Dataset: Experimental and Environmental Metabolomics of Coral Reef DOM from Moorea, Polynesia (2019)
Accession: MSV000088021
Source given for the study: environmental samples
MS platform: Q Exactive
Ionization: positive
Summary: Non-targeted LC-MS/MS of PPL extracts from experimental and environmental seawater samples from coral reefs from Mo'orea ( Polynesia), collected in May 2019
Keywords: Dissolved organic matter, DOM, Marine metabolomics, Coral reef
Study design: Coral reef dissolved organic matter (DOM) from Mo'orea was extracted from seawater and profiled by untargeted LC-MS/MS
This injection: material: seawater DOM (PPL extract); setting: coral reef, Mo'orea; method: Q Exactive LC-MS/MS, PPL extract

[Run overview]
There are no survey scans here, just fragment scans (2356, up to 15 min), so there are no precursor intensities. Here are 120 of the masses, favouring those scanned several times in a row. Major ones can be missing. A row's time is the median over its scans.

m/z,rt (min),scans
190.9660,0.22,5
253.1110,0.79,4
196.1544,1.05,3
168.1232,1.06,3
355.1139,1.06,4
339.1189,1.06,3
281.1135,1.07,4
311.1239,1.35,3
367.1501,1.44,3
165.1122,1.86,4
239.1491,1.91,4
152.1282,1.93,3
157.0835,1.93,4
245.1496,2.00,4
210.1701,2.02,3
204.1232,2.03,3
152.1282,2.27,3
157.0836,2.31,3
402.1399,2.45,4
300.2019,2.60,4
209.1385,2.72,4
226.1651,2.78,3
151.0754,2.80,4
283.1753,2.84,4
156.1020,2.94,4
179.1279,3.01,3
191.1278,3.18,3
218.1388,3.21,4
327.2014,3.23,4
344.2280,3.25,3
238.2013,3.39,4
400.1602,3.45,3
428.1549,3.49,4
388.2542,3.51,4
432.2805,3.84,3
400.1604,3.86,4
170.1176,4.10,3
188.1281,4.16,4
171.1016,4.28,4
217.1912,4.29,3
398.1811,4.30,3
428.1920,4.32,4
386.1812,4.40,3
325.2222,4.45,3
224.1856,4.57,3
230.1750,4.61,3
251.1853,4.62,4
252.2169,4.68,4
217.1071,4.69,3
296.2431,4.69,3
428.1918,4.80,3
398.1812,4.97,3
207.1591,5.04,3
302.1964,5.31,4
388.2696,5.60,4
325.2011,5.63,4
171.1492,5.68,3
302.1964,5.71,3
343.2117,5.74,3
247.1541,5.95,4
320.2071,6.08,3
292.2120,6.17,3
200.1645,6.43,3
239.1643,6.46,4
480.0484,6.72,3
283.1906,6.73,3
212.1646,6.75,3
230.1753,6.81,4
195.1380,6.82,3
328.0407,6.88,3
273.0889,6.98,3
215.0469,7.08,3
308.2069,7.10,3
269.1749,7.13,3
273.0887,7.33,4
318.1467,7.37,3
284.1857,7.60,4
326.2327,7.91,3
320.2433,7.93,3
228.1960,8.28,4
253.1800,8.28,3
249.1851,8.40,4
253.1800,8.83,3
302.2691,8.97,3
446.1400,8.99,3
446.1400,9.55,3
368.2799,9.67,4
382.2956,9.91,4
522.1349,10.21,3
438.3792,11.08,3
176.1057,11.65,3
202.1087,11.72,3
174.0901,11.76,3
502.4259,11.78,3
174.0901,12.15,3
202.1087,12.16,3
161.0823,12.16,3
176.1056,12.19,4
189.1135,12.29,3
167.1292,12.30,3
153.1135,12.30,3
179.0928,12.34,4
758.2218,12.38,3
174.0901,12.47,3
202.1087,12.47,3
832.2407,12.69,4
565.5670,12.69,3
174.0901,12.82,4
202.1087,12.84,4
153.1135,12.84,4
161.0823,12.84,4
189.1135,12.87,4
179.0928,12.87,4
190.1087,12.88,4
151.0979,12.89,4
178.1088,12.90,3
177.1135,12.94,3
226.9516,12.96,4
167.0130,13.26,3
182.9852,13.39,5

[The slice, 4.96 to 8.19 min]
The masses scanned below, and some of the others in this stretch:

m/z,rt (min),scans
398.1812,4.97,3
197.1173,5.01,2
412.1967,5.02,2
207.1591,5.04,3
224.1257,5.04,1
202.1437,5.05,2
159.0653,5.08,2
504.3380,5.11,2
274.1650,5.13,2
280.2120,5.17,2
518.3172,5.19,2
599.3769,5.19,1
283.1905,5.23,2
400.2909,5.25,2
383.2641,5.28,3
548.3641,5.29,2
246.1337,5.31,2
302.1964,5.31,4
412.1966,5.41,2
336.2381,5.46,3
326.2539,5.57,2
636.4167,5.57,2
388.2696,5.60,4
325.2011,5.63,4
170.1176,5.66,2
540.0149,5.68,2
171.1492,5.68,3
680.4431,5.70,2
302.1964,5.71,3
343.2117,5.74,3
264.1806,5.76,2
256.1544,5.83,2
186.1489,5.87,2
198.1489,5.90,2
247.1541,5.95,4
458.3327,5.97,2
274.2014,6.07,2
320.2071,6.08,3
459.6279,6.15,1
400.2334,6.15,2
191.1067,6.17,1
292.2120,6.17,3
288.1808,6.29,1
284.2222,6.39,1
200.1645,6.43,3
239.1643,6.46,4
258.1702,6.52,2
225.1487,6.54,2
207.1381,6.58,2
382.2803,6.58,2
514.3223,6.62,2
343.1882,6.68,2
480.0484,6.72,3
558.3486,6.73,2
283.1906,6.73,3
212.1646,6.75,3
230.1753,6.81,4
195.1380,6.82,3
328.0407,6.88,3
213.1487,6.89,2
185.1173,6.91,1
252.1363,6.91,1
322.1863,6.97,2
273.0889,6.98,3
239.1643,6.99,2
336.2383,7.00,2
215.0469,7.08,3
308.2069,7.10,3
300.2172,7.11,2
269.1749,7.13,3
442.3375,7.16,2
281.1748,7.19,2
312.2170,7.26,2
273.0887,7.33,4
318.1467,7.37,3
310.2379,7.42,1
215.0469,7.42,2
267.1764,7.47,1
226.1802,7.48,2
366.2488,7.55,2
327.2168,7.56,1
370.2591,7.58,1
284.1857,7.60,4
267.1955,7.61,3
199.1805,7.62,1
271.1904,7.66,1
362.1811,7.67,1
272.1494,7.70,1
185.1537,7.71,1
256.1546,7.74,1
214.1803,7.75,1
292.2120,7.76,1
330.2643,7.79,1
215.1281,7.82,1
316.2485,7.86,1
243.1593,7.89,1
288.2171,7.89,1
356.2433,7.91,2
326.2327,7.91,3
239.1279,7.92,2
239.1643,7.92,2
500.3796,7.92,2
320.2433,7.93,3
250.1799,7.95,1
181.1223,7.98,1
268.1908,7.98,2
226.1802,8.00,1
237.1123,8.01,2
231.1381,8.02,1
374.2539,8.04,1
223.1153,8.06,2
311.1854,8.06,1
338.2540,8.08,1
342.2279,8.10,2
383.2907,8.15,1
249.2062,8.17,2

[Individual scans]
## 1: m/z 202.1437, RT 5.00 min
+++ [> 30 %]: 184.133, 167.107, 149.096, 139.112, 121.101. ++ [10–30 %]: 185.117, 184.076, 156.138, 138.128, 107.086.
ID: [M+H]+ of C10H19NO3; best candidate, uncertain: 10-amino-10-oxodecanoic acid, NC(=O)CCCCCCCCC(=O)O. Estimated probability 0.61. Class: Fatty Acyls.
Assigned peaks:
- 107.086 C8H11+
- 121.101 C9H13+
- 138.128 C9H16N+ (CH2O2 + H2O lost)
- 139.112 C9H15O+ (CH5NO2 lost)
- 149.096 C10H13O+ (2 H2O + NH3 lost)
- 156.138 C9H18NO+ (CH2O2 lost)
- 167.107 C10H15O2+ (H2O + NH3 lost)
- 184.133 C10H18NO2+ (H2O lost)
- 185.117 C10H17O3+ (NH3 lost)
Possible structures for C10H19NO3 [M+H]+ (probability):
- 10-amino-10-oxodecanoic acid, NC(=O)CCCCCCCCC(=O)O: 61%
- 8-amino-3,6-dimethyl-8-oxooctanoic acid, CC(CCC(C)CC(=O)O)CC(N)=O: 8%
- something else: 31%

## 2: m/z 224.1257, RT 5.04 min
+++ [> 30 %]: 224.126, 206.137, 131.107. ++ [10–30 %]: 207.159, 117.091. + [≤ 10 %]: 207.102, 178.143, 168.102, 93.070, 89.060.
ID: Comes out with scan 1, and together they fit one molecule, C10H19NO3, as [M+H]+ there and [M+Na]+ here. The ion is then C10H19NNaO3+.

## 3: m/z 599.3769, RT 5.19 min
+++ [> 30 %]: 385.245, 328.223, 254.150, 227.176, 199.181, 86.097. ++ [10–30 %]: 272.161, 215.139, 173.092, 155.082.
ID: Likely formula C28H50N6O8 ([M+H]+, ion C28H51N6O8+). Estimated probability 0.84.
Assigned peaks:
- 86.097 C5H12N+
- 155.082 C7H11N2O2+
- 173.092 C7H13N2O3+
- 199.181 C11H23N2O+
- 215.139 C10H19N2O3+
- 227.176 C12H23N2O2+
- 254.150 C12H20N3O3+
- 272.161 C12H22N3O4+
- 328.223 C16H30N3O4+
- 385.245 C18H33N4O5+

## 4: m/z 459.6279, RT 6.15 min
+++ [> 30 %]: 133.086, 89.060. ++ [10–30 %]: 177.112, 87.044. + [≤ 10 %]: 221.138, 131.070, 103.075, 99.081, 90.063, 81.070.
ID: By mass alone: 133.086 C6H13O3+, 131.070 C6H11O3+, 99.081 C6H11O+, 89.060 C4H9O2+, 87.044 C4H7O2+, 81.070 C6H9+. Possible markers: 133.086 (polyethylene glycol unit), 89.060 (polyethylene glycol unit). No formula scored well. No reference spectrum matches.

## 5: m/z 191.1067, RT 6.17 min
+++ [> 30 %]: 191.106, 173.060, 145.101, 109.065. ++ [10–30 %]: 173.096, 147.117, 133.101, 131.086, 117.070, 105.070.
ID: Ion formula C12H15O2+; adduct and structure open. Estimated probability 1.00.
Assigned peaks:
- 105.070 C8H9+ (C4H6O2 lost)
- 109.065 C7H9O+ (C5H6O lost)
- 117.070 C9H9+ (C3H6O2 lost)
- 131.086 C10H11+ (C2H4O2 lost)
- 133.101 C10H13+ (C2H2O2 lost)
- 145.101 C11H13+ (CH2O2 lost)
- 147.117 C11H15+ (CO2 lost)
- 173.096 C12H13O+ (H2O lost)
- 191.106 C12H15O2+ precursor

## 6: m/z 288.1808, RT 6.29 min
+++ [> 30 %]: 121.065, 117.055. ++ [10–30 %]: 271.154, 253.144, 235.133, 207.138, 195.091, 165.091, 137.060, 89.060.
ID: Likely formula C14H22O5 ([M+NH4]+, ion C14H26NO5+). Estimated probability 0.88.
Assigned peaks:
- 89.060 C4H9O2+ (C10H17NO3 lost)
- 117.055 C5H9O3+ (C9H17NO2 lost)
- 121.065 C8H9O+
- 137.060 C8H9O2+
- 207.138 C13H19O2+
- 235.133 C14H19O3+ (2 H2O + NH3 lost)
- 253.144 C14H21O4+ (H2O + NH3 lost)
- 271.154 C14H23O5+ (NH3 lost)

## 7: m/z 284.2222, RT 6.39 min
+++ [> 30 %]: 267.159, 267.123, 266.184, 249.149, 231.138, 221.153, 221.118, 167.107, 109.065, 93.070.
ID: Ion formula probably C16H30NO3+. Estimated probability 0.89.
Assigned peaks:
- 93.070 C7H9+ (C9H21NO3 lost)
- 109.065 C7H9O+ (C9H21NO2 lost)
- 167.107 C10H15O2+ (C6H15NO lost)
- 221.153 C14H21O2+

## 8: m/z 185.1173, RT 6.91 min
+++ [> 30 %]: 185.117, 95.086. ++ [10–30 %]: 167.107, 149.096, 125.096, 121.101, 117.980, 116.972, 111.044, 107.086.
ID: Likely formula C10H16O3 ([M+H]+, ion C10H17O3+). Estimated probability 0.79.
Assigned peaks:
- 95.086 C7H11+ (C3H6O3 lost)
- 107.086 C8H11+ (C2H6O3 lost)
- 111.044 C6H7O2+ (C4H10O lost)
- 121.101 C9H13+ (CH2O2 + H2O lost)
- 125.096 C8H13O+ (C2H4O2 lost)
- 149.096 C10H13O+ (2 H2O lost)
- 167.107 C10H15O2+ (H2O lost)
- 185.117 C10H17O3+ precursor

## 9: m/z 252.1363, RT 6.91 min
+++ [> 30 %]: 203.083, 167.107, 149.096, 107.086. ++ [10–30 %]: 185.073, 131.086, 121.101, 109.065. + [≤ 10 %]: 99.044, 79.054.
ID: Ion formula probably C11H23ClNO3+. Estimated probability 0.67.
Assigned peaks:
- 79.054 C6H7+
- 99.044 C5H7O2+
- 107.086 C8H11+
- 109.065 C7H9O+
- 121.101 C9H13+
- 131.086 C10H11+
- 185.073 C10H14ClO+
- 203.083 C10H16ClO2+

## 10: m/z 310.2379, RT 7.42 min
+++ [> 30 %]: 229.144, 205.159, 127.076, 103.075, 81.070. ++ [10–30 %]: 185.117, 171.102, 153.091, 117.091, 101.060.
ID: Likely formula C18H28O3 ([M+NH4]+, ion C18H32NO3+). Estimated probability 0.87.
Assigned peaks:
- 81.070 C6H9+
- 101.060 C5H9O2+
- 103.075 C5H11O2+
- 117.091 C6H13O2+ (C12H19NO lost)
- 127.076 C7H11O2+ (C11H21NO lost)
- 153.091 C9H13O2+ (C9H19NO lost)
- 171.102 C9H15O3+ (C9H17N lost)
- 185.117 C10H17O3+ (C8H15N lost)
- 205.159 C14H21O+ (C4H11NO2 lost)

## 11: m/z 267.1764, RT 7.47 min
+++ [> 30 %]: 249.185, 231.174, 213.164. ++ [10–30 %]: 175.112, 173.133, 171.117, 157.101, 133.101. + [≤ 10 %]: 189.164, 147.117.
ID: By mass alone: 173.133 C13H17+, 171.117 C13H15+, 157.101 C12H13+, 147.117 C11H15+, 133.101 C10H13+. No formula scored well. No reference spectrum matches.

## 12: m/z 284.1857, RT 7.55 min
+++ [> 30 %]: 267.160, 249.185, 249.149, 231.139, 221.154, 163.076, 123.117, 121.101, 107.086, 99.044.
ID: Ion formula C15H26NO4+; adduct and structure open. Estimated probability 1.00.
Assigned peaks:
- 99.044 C5H7O2+ (C10H19NO2 lost)
- 107.086 C8H11+ (C7H15NO4 lost)
- 121.101 C9H13+ (C6H13NO4 lost)
- 123.117 C9H15+ (C6H11NO4 lost)
- 221.154 C14H21O2+ (CH5NO2 lost)
- 231.139 C15H19O2+ (2 H2O + NH3 lost)
- 249.149 C15H21O3+ (H2O + NH3 lost)
- 267.160 C15H23O4+ (NH3 lost)

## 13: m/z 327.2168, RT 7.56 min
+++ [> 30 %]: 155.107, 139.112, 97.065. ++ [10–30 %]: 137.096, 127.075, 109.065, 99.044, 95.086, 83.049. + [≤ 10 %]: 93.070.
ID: Ion formula C18H31O5+; adduct and structure open. Estimated probability 0.93.
Assigned peaks:
- 83.049 C5H7O+
- 93.070 C7H9+
- 95.086 C7H11+
- 97.065 C6H9O+
- 99.044 C5H7O2+
- 109.065 C7H9O+
- 127.075 C7H11O2+
- 137.096 C9H13O+ (C9H18O4 lost)
- 139.112 C9H15O+ (C9H16O4 lost)
- 155.107 C9H15O2+ (C9H16O3 lost)

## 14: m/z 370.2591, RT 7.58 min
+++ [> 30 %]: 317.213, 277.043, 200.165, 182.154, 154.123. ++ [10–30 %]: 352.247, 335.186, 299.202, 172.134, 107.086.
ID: Ion formula C20H36NO5+; adduct and structure open. Estimated probability 1.00.
Assigned peaks:
- 107.086 C8H11+
- 154.123 C9H16NO+
- 172.134 C9H18NO2+ (C11H18O3 lost)
- 182.154 C11H20NO+ (C9H16O4 lost)
- 200.165 C11H22NO2+ (C9H14O3 lost)
- 299.202 C20H27O2+

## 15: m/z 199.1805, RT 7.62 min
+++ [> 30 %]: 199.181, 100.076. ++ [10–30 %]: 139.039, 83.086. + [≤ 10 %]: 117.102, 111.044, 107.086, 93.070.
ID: Likely formula C11H22N2O ([M+H]+, ion C11H23N2O+). Estimated probability 0.97.
Assigned peaks:
- 83.086 C6H11+ (C5H12N2O lost)
- 93.070 C7H9+
- 100.076 C5H10NO+ (C6H13N lost)
- 107.086 C8H11+
- 117.102 C5H13N2O+ (C6H10 lost)
- 199.181 C11H23N2O+ precursor

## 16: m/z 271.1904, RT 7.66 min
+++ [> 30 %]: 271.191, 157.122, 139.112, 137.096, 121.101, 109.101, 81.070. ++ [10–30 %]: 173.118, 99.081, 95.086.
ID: Ion formula C15H27O4+; adduct and structure open. Estimated probability 1.00.
Assigned peaks:
- 81.070 C6H9+ (C9H18O4 lost)
- 95.086 C7H11+ (C8H16O4 lost)
- 99.081 C6H11O+ (C9H16O3 lost)
- 109.101 C8H13+ (C7H14O4 lost)
- 121.101 C9H13+ (C6H14O4 lost)
- 137.096 C9H13O+ (C6H14O3 lost)
- 139.112 C9H15O+ (C6H12O3 lost)
- 157.122 C9H17O2+ (C6H10O2 lost)
- 173.118 C9H17O3+ (C6H10O lost)
- 271.191 C15H27O4+ precursor

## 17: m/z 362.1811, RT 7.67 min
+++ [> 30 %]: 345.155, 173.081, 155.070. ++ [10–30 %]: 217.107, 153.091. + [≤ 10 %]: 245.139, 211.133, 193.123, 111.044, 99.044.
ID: Likely formula C16H24O8 ([M+NH4]+, ion C16H28NO8+). Estimated probability 0.94. Class: Carboxylic acids and derivatives.
Assigned peaks:
- 99.044 C5H7O2+
- 111.044 C6H7O2+
- 153.091 C9H13O2+
- 155.070 C8H11O3+
- 173.081 C8H13O4+ (C8H15NO4 lost)
- 193.123 C12H17O2+ (C4H11NO6 lost)
- 211.133 C12H19O3+ (C4H9NO5 lost)
- 217.107 C10H17O5+ (C6H11NO3 lost)
- 245.139 C12H21O5+ (C4H7NO3 lost)
- 345.155 C16H25O8+ (NH3 lost)
Possible structures for C16H24O8 [M+NH4]+ (probability):
- 1,4,11,14-tetraoxacycloicosane-5,10,15,20-tetrone, O=C1CCCCC(=O)OCCOC(=O)CCCCC(=O)OCCO1: 42%
- 1,6,11,16-tetraoxacycloicosane-2,5,12,15-tetrone, O=C1CCC(=O)OCCCCOC(=O)CCC(=O)OCCCCO1: 3%
- something else: 55%

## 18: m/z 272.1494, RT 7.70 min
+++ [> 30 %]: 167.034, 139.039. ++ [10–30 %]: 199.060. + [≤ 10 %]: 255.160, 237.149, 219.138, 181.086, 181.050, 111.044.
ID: Likely formula C13H18O5 ([M+NH4]+, ion C13H22NO5+). Estimated probability 0.91.
Assigned peaks:
- 111.044 C6H7O2+ (C7H15NO3 lost)
- 139.039 C7H7O3+ (C6H15NO2 lost)
- 181.086 C10H13O3+ (C3H9NO2 lost)
- 199.060 C9H11O5+ (C4H11N lost)

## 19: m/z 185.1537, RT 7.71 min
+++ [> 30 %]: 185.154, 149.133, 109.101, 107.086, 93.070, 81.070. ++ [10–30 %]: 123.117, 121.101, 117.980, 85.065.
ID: Likely formula C11H20O2 ([M+H]+, ion C11H21O2+). Estimated probability 0.89.
Assigned peaks:
- 81.070 C6H9+ (C5H12O2 lost)
- 85.065 C5H9O+ (C6H12O lost)
- 93.070 C7H9+
- 107.086 C8H11+
- 109.101 C8H13+ (C3H8O2 lost)
- 121.101 C9H13+
- 123.117 C9H15+ (C2H6O2 lost)
- 149.133 C11H17+ (2 H2O lost)
- 185.154 C11H21O2+ precursor

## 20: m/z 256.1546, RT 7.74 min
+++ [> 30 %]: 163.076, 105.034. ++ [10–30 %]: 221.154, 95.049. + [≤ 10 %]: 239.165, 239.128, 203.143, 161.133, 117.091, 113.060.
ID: Likely formula C13H18O4 ([M+NH4]+, ion C13H22NO4+). Estimated probability 0.98. Class: Benzene and substituted derivatives.
Assigned peaks:
- 95.049 C6H7O+ (C7H15NO3 lost)
- 105.034 C7H5O+
- 113.060 C6H9O2+ (C7H13NO2 lost)
- 117.091 C6H13O2+ (C7H9NO2 lost)
- 161.133 C12H17+ (CH5NO4 lost)
- 163.076 C10H11O2+
- 239.128 C13H19O4+ (NH3 lost)
Possible structures for C13H18O4 [M+NH4]+ (probability):
- 1-(2-hydroxypropoxy)propan-2-yl benzoate, CC(O)COCC(C)OC(=O)c1ccccc1: 8%
- 2-(2-hydroxypropoxy)propyl benzoate, CC(O)COC(C)COC(=O)c1ccccc1: 5%
- 3-(3-hydroxypropoxy)propyl benzoate, O=C(OCCCOCCCO)c1ccccc1: 4%
- something else: 83%

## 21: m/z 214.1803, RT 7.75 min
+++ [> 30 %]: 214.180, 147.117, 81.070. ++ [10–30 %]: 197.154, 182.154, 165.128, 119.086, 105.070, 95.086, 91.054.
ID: Ion formula C12H24NO2+; adduct and structure open. Estimated probability 1.00.
Assigned peaks:
- 81.070 C6H9+ (C6H15NO2 lost)
- 91.054 C7H7+
- 95.086 C7H11+ (C5H13NO2 lost)
- 105.070 C8H9+
- 119.086 C9H11+
- 147.117 C11H15+
- 165.128 C11H17O+
- 182.154 C11H20NO+ (CH4O lost)
- 197.154 C12H21O2+ (NH3 lost)
- 214.180 C12H24NO2+ precursor

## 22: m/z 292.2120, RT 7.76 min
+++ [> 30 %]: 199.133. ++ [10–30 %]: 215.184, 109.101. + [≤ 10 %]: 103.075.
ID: Likely formula C14H26O5 ([M+NH4]+, ion C14H30NO5+). Estimated probability 0.92. Class: Fatty Acyls.
Assigned peaks:
- 103.075 C5H11O2+ (C9H19NO3 lost)
- 109.101 C8H13+
- 199.133 C11H19O3+
Possible structures for C14H26O5 [M+NH4]+ (probability):
- COCCOCCOC(=O)CCCCCCC(C)=O (in silico): 12%
- something else: 88%

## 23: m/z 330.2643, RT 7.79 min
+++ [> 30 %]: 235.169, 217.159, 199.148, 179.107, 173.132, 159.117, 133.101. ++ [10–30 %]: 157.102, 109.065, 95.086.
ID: Ion formula C18H36NO4+; adduct and structure open. Estimated probability 0.94.
Assigned peaks:
- 95.086 C7H11+
- 109.065 C7H9O+
- 133.101 C10H13+
- 157.102 C12H13+
- 159.117 C12H15+
- 173.132 C13H17+
- 179.107 C11H15O2+
- 199.148 C15H19+
- 217.159 C15H21O+
- 235.169 C15H23O2+

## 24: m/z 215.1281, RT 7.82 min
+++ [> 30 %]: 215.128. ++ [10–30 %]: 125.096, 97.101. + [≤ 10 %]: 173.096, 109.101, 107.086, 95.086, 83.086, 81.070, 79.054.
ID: Ion formula C11H19O4+; adduct and structure open. Estimated probability 1.00.
Assigned peaks:
- 79.054 C6H7+ (C5H12O4 lost)
- 81.070 C6H9+ (C5H10O4 lost)
- 83.086 C6H11+ (C5H8O4 lost)
- 95.086 C7H11+ (C4H8O4 lost)
- 97.101 C7H13+ (C4H6O4 lost)
- 107.086 C8H11+ (C3H8O4 lost)
- 109.101 C8H13+ (C3H6O4 lost)
- 125.096 C8H13O+ (C3H6O3 lost)
- 215.128 C11H19O4+ precursor

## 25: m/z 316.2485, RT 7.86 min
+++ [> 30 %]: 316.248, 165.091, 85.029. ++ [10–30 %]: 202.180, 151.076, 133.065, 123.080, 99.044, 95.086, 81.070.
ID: Ion formula probably C17H34NO4+. Estimated probability 0.85.
Assigned peaks:
- 81.070 C6H9+
- 85.029 C4H5O2+
- 95.086 C7H11+
- 99.044 C5H7O2+
- 123.080 C8H11O+
- 133.065 C9H9O+
- 151.076 C9H11O2+
- 165.091 C10H13O2+
- 202.180 C11H24NO2+ (C6H10O2 lost)
- 316.248 C17H34NO4+ precursor

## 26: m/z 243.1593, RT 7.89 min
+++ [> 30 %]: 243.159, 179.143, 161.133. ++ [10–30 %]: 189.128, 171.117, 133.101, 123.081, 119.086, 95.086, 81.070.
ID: Ion formula C13H23O4+; adduct and structure open. Estimated probability 1.00. Class: Fatty Acyls.
Assigned peaks:
- 81.070 C6H9+ (C7H14O4 lost)
- 95.086 C7H11+ (C6H12O4 lost)
- 119.086 C9H11+
- 123.081 C8H11O+ (C5H12O3 lost)
- 133.101 C10H13+
- 161.133 C12H17+
- 171.117 C13H15+
- 179.143 C12H19O+ (CH2O2 + H2O lost)
- 189.128 C13H17O+ (3 H2O lost)
- 243.159 C13H23O4+ precursor

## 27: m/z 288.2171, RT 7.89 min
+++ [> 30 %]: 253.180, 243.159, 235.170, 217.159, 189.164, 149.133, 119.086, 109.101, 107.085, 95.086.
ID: Ion formula C15H30NO4+; adduct and structure open. Estimated probability 1.00.
Assigned peaks:
- 95.086 C7H11+ (C8H19NO4 lost)
- 107.085 C8H11+
- 109.101 C8H13+ (C7H17NO4 lost)
- 119.086 C9H11+
- 149.133 C11H17+
- 189.164 C14H21+
- 217.159 C15H21O+
- 235.170 C15H23O2+ (2 H2O + NH3 lost)
- 243.159 C13H23O4+ (C2H7N lost)
- 253.180 C15H25O3+ (H2O + NH3 lost)

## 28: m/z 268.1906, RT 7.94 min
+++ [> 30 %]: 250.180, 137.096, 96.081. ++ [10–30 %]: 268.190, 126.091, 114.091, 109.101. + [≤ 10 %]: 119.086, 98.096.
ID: Ion formula C15H26NO3+; adduct and structure open. Estimated probability 1.00.
Assigned peaks:
- 96.081 C6H10N+ (C9H16O3 lost)
- 98.096 C6H12N+ (C9H14O3 lost)
- 109.101 C8H13+ (C7H13NO3 lost)
- 114.091 C6H12NO+ (C9H14O2 lost)
- 119.086 C9H11+ (C6H15NO3 lost)
- 126.091 C7H12NO+ (C8H14O2 lost)
- 137.096 C9H13O+ (C6H13NO2 lost)
- 250.180 C15H24NO2+ (H2O lost)
- 268.190 C15H26NO3+ precursor
Possible structures for C15H25NO3 [M+H]+ (probability):
- 2-[1-[(2-oxoazepan-1-yl)methyl]cyclohexyl]acetic acid, O=C(O)CC1(CN2CCCCCC2=O)CCCCC1: 25%
- something else: 75%

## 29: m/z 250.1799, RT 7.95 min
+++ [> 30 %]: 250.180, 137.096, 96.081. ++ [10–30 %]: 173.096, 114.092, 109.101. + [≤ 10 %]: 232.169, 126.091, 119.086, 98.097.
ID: Ion formula C15H24NO2+; adduct and structure open. Estimated probability 1.00.
Assigned peaks:
- 96.081 C6H10N+ (C9H14O2 lost)
- 98.097 C6H12N+ (C9H12O2 lost)
- 109.101 C8H13+ (C7H11NO2 lost)
- 114.092 C6H12NO+ (C9H12O lost)
- 119.086 C9H11+ (C6H13NO2 lost)
- 126.091 C7H12NO+ (C8H12O lost)
- 137.096 C9H13O+ (C6H11NO lost)
- 173.096 C12H13O+
- 232.169 C15H22NO+ (H2O lost)
- 250.180 C15H24NO2+ precursor

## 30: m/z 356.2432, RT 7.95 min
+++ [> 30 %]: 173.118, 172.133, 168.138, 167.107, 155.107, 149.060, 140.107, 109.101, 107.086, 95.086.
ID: Ion formula probably C19H34NO5+. Estimated probability 0.55.
Assigned peaks:
- 95.086 C7H11+
- 107.086 C8H11+
- 109.101 C8H13+
- 140.107 C8H14NO+
- 149.060 C9H9O2+
- 155.107 C9H15O2+
- 167.107 C10H15O2+ (C9H19NO3 lost)
- 168.138 C10H18NO+ (C9H16O4 lost)
- 172.133 C9H18NO2+ (C10H16O3 lost)
- 173.118 C9H17O3+ (C10H17NO2 lost)

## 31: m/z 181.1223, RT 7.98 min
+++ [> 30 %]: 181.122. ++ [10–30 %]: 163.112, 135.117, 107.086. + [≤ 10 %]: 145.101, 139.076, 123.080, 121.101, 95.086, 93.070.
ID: Dihydroactinidiolide, C11H16O2, [M+H]+, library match (level 2). SMILES CC1(C)CCCC2(C)OC(=O)C=C12. Class: Organoheterocyclic compounds > Benzofurans.
Assigned peaks:
- 93.070 C7H9+ (C4H8O2 lost)
- 95.086 C7H11+ (C4H6O2 lost)
- 107.086 C8H11+ (C3H6O2 lost)
- 121.101 C9H13+ (C2H4O2 lost)
- 123.080 C8H11O+ (C3H6O lost)
- 135.117 C10H15+ (CH2O2 lost)
- 139.076 C8H11O2+ (C3H6 lost)
- 145.101 C11H13+ (2 H2O lost)
- 163.112 C11H15O+ (H2O lost)
- 181.122 C11H17O2+ precursor

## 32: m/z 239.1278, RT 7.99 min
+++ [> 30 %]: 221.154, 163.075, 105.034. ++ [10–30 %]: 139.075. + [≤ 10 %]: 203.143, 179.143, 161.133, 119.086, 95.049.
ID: Likely formula C13H18O4 ([M+H]+, ion C13H19O4+). Estimated probability 0.95. Class: Benzene and substituted derivatives.
Assigned peaks:
- 95.049 C6H7O+ (C7H12O3 lost)
- 105.034 C7H5O+ (C6H14O3 lost)
- 119.086 C9H11+ (C4H8O4 lost)
- 139.075 C8H11O2+ (C5H8O2 lost)
- 161.133 C12H17+ (CH2O4 lost)
- 163.075 C10H11O2+ (C3H8O2 lost)

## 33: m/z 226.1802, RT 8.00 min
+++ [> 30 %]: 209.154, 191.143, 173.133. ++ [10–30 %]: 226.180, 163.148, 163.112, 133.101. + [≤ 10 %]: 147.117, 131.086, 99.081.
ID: Ion formula C13H24NO2+; adduct and structure open. Estimated probability 1.00.
Assigned peaks:
- 99.081 C6H11O+ (C7H13NO lost)
- 131.086 C10H11+
- 133.101 C10H13+
- 147.117 C11H15+
- 163.112 C11H15O+
- 163.148 C12H19+ (CH5NO2 lost)
- 173.133 C13H17+ (2 H2O + NH3 lost)
- 191.143 C13H19O+ (H2O + NH3 lost)
- 209.154 C13H21O2+ (NH3 lost)
- 226.180 C13H24NO2+ precursor

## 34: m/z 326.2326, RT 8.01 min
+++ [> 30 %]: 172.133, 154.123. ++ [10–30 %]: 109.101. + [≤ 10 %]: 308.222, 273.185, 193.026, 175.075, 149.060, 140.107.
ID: Ion formula C18H32NO4+; adduct and structure open. Estimated probability 1.00.
Assigned peaks:
- 109.101 C8H13+
- 140.107 C8H14NO+ (C10H18O3 lost)
- 149.060 C9H9O2+
- 154.123 C9H16NO+ (C9H16O3 lost)
- 172.133 C9H18NO2+ (C9H14O2 lost)
- 175.075 C11H11O2+
- 273.185 C18H25O2+ (2 H2O + NH3 lost)
- 308.222 C18H30NO3+ (H2O lost)

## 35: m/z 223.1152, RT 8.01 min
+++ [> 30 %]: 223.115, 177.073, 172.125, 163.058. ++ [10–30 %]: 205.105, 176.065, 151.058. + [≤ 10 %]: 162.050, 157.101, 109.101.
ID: Ion formula C13H19OS+; adduct and structure open. Estimated probability 1.00. Class: Thiophenols.
Assigned peaks:
- 109.101 C8H13+ (C5H6OS lost)
- 151.058 C9H11S+ (C4H8O lost)
- 157.101 C12H13+
- 163.058 C10H11S+ (C3H8O lost)
- 172.125 C13H16+•
- 176.065 C11H12S+•
- 177.073 C11H13S+ (C2H6O lost)
- 205.105 C13H17S+ (H2O lost)
- 223.115 C13H19OS+ precursor

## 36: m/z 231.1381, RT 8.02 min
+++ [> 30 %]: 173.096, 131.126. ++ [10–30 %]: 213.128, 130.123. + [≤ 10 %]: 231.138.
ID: Ion formula C15H19O2+; adduct and structure open. Estimated probability 1.00.
Assigned peaks:
- 173.096 C12H13O+ (C3H6O lost)
- 213.128 C15H17O+ (H2O lost)
- 231.138 C15H19O2+ precursor

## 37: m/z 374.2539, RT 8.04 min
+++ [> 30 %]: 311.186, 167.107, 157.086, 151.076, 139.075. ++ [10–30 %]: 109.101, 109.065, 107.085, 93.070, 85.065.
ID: Likely formula C19H32O6 ([M+NH4]+, ion C19H36NO6+). Estimated probability 0.93.
Assigned peaks:
- 85.065 C5H9O+
- 93.070 C7H9+
- 107.085 C8H11+
- 109.065 C7H9O+
- 109.101 C8H13+
- 139.075 C8H11O2+
- 151.076 C9H11O2+
- 157.086 C8H13O3+
- 167.107 C10H15O2+
- 311.186 C17H27O5+

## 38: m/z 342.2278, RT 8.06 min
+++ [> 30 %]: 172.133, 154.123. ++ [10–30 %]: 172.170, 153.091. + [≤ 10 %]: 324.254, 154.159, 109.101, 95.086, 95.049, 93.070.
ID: Ion formula C18H32NO5+; adduct and structure open. Estimated probability 0.99.
Assigned peaks:
- 93.070 C7H9+
- 95.049 C6H7O+
- 95.086 C7H11+
- 109.101 C8H13+
- 153.091 C9H13O2+ (C9H19NO3 lost)
- 154.123 C9H16NO+ (C9H16O4 lost)
- 154.159 C10H20N+ (C8H12O5 lost)
- 172.133 C9H18NO2+ (C9H14O3 lost)
- 172.170 C10H22NO+ (C8H10O4 lost)

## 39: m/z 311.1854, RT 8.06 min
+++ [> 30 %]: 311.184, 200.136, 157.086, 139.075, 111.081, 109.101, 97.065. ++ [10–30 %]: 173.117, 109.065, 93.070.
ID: Ion formula C17H27O5+; adduct and structure open. Estimated probability 0.99.
Assigned peaks:
- 93.070 C7H9+
- 97.065 C6H9O+
- 109.065 C7H9O+
- 109.101 C8H13+
- 111.081 C7H11O+
- 139.075 C8H11O2+ (C9H16O3 lost)
- 157.086 C8H13O3+ (C9H14O2 lost)
- 173.117 C9H17O3+ (C8H10O2 lost)
- 311.184 C17H27O5+ precursor

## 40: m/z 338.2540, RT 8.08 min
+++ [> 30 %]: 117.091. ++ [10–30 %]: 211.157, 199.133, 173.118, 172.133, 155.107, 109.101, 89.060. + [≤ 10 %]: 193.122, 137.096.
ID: Likely formula C16H32O6 ([M+NH4]+, ion C16H36NO6+). Estimated probability 0.95.
Assigned peaks:
- 89.060 C4H9O2+
- 109.101 C8H13+
- 117.091 C6H13O2+
- 137.096 C9H13O+
- 155.107 C9H15O2+
- 172.133 C9H18NO2+
- 173.118 C9H17O3+

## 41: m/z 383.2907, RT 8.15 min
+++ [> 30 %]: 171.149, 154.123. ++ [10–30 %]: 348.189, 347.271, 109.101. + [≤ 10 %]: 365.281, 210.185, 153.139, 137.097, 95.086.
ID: Likely formula C21H38N2O4 ([M+H]+, ion C21H39N2O4+). Estimated probability 0.96.
Assigned peaks:
- 95.086 C7H11+
- 109.101 C8H13+
- 137.097 C9H13O+
- 153.139 C9H17N2+
- 154.123 C9H16NO+
- 171.149 C9H19N2O+
- 210.185 C13H24NO+ (C8H15NO3 lost)
- 365.281 C21H37N2O3+ (H2O lost)

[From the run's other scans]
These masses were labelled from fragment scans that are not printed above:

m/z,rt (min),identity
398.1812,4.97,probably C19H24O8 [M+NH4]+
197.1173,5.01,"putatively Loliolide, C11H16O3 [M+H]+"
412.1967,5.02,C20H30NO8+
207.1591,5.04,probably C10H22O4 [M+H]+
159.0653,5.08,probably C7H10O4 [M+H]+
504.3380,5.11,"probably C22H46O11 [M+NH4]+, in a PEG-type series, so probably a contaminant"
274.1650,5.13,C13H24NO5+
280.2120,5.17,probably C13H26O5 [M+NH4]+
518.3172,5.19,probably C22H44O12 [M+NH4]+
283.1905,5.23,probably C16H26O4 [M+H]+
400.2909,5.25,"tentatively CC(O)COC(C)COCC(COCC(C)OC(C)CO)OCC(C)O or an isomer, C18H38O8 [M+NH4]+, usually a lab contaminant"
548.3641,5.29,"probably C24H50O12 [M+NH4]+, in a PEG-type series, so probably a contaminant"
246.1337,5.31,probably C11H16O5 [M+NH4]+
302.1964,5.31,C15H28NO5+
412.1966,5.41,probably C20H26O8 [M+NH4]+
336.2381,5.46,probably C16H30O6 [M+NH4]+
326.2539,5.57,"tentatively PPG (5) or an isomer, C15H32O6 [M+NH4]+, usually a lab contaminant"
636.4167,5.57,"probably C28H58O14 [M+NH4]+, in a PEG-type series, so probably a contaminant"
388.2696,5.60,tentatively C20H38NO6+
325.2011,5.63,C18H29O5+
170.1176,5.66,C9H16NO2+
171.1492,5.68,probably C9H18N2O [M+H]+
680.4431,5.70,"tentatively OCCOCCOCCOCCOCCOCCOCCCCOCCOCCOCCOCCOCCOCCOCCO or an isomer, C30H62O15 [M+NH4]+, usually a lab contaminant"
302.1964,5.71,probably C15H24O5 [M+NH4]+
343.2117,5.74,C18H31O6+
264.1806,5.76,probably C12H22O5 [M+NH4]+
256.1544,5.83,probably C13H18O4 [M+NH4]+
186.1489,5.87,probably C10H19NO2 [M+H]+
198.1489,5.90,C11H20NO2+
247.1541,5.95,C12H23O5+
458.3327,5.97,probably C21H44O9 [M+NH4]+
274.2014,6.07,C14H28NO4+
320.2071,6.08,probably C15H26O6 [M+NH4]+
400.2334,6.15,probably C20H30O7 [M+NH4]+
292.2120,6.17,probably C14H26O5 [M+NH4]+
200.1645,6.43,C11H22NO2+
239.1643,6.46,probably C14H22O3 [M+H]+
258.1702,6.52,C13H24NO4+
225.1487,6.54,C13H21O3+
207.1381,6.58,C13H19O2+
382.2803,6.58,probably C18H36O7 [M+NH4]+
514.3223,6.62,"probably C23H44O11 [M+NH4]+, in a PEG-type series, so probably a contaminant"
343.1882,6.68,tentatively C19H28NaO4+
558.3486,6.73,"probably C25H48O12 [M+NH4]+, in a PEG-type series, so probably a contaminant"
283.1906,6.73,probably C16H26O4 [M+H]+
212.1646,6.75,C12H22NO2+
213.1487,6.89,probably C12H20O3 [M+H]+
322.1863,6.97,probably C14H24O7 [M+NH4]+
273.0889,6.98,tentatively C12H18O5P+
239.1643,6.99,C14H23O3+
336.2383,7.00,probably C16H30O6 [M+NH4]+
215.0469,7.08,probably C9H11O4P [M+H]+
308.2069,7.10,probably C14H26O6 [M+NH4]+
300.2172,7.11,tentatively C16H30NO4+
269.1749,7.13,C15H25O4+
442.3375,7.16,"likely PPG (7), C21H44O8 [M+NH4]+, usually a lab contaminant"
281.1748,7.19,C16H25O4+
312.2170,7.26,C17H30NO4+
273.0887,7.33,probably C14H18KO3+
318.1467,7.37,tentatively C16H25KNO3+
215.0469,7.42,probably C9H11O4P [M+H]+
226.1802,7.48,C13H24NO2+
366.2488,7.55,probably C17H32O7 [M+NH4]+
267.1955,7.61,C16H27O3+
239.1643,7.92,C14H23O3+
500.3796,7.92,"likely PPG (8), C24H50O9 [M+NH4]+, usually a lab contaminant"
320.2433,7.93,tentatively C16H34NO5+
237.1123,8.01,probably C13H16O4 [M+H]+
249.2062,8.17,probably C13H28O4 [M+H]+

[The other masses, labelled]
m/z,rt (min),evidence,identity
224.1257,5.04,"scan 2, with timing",probably [M+Na]+ of the molecule that gives 202.1437 (tentatively 10-amino-10-oxodecanoic acid)
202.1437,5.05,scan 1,"tentatively 10-amino-10-oxodecanoic acid, C10H19NO3 [M+H]+"
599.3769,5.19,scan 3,probably C28H50N6O8 [M+H]+
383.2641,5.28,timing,"probably [M+H]+ of the molecule that gives 400.2909 (tentatively CC(O)COC(C)COCC(COCC(C)OC(C)CO)OCC(C)O or an isomer), usually a lab contaminant"
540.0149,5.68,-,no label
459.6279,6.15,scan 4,no label
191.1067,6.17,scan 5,C12H15O2+
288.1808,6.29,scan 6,probably C14H22O5 [M+NH4]+
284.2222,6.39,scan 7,tentatively C16H30NO3+
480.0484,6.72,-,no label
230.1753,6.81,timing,probably [M+NH4]+ of the molecule that gives 213.1487 (C12H20O3)
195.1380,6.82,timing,probably [M+H-H2O]+ of the molecule that gives 213.1487 (C12H20O3)
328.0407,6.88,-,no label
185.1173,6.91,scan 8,probably C10H16O3 [M+H]+
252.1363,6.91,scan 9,tentatively C11H23ClNO3+
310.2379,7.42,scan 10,probably C18H28O3 [M+NH4]+
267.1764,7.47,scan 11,no label
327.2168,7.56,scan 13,C18H31O5+
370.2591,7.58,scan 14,C20H36NO5+
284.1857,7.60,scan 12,C15H26NO4+
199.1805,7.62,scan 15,probably C11H22N2O [M+H]+
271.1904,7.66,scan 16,C15H27O4+
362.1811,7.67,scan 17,probably C16H24O8 [M+NH4]+
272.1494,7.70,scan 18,probably C13H18O5 [M+NH4]+
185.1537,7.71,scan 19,probably C11H20O2 [M+H]+
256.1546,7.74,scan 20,probably C13H18O4 [M+NH4]+
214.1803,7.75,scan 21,C12H24NO2+
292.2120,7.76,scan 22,probably C14H26O5 [M+NH4]+
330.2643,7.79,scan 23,C18H36NO4+
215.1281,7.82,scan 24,C11H19O4+
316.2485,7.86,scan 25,tentatively C17H34NO4+
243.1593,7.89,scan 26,C13H23O4+
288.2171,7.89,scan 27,C15H30NO4+
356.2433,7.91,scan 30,tentatively C19H34NO5+
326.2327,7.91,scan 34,C18H32NO4+
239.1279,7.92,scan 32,probably C13H18O4 [M+H]+
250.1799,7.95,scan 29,C15H24NO2+
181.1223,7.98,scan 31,"putatively Dihydroactinidiolide, C11H16O2 [M+H]+"
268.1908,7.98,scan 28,C15H26NO3+
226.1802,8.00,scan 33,C13H24NO2+
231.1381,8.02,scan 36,C15H19O2+
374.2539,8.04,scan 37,probably C19H32O6 [M+NH4]+
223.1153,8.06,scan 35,C13H19OS+
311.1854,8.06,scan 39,C17H27O5+
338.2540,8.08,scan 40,probably C16H32O6 [M+NH4]+
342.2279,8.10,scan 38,C18H32NO5+
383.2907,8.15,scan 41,probably C21H38N2O4 [M+H]+

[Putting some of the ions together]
- At 5.05 min, 2 masses probably come from one molecule, tentatively 10-amino-10-oxodecanoic acid (C10H19NO3): 202.1437 [M+H]+ and 224.1257 [M+Na]+.
- At 5.25 min, 2 masses probably come from one molecule, tentatively CC(O)COC(C)COCC(COCC(C)OC(C)CO)OCC(C)O or an isomer (C18H38O8), usually a lab contaminant: 400.2909 [M+NH4]+ and 383.2641 [M+H]+.
- At 6.89 min, 3 masses probably come from one molecule, C12H20O3: 213.1487 [M+H]+, 230.1753 [M+NH4]+ and 195.1380 [M+H-H2O]+.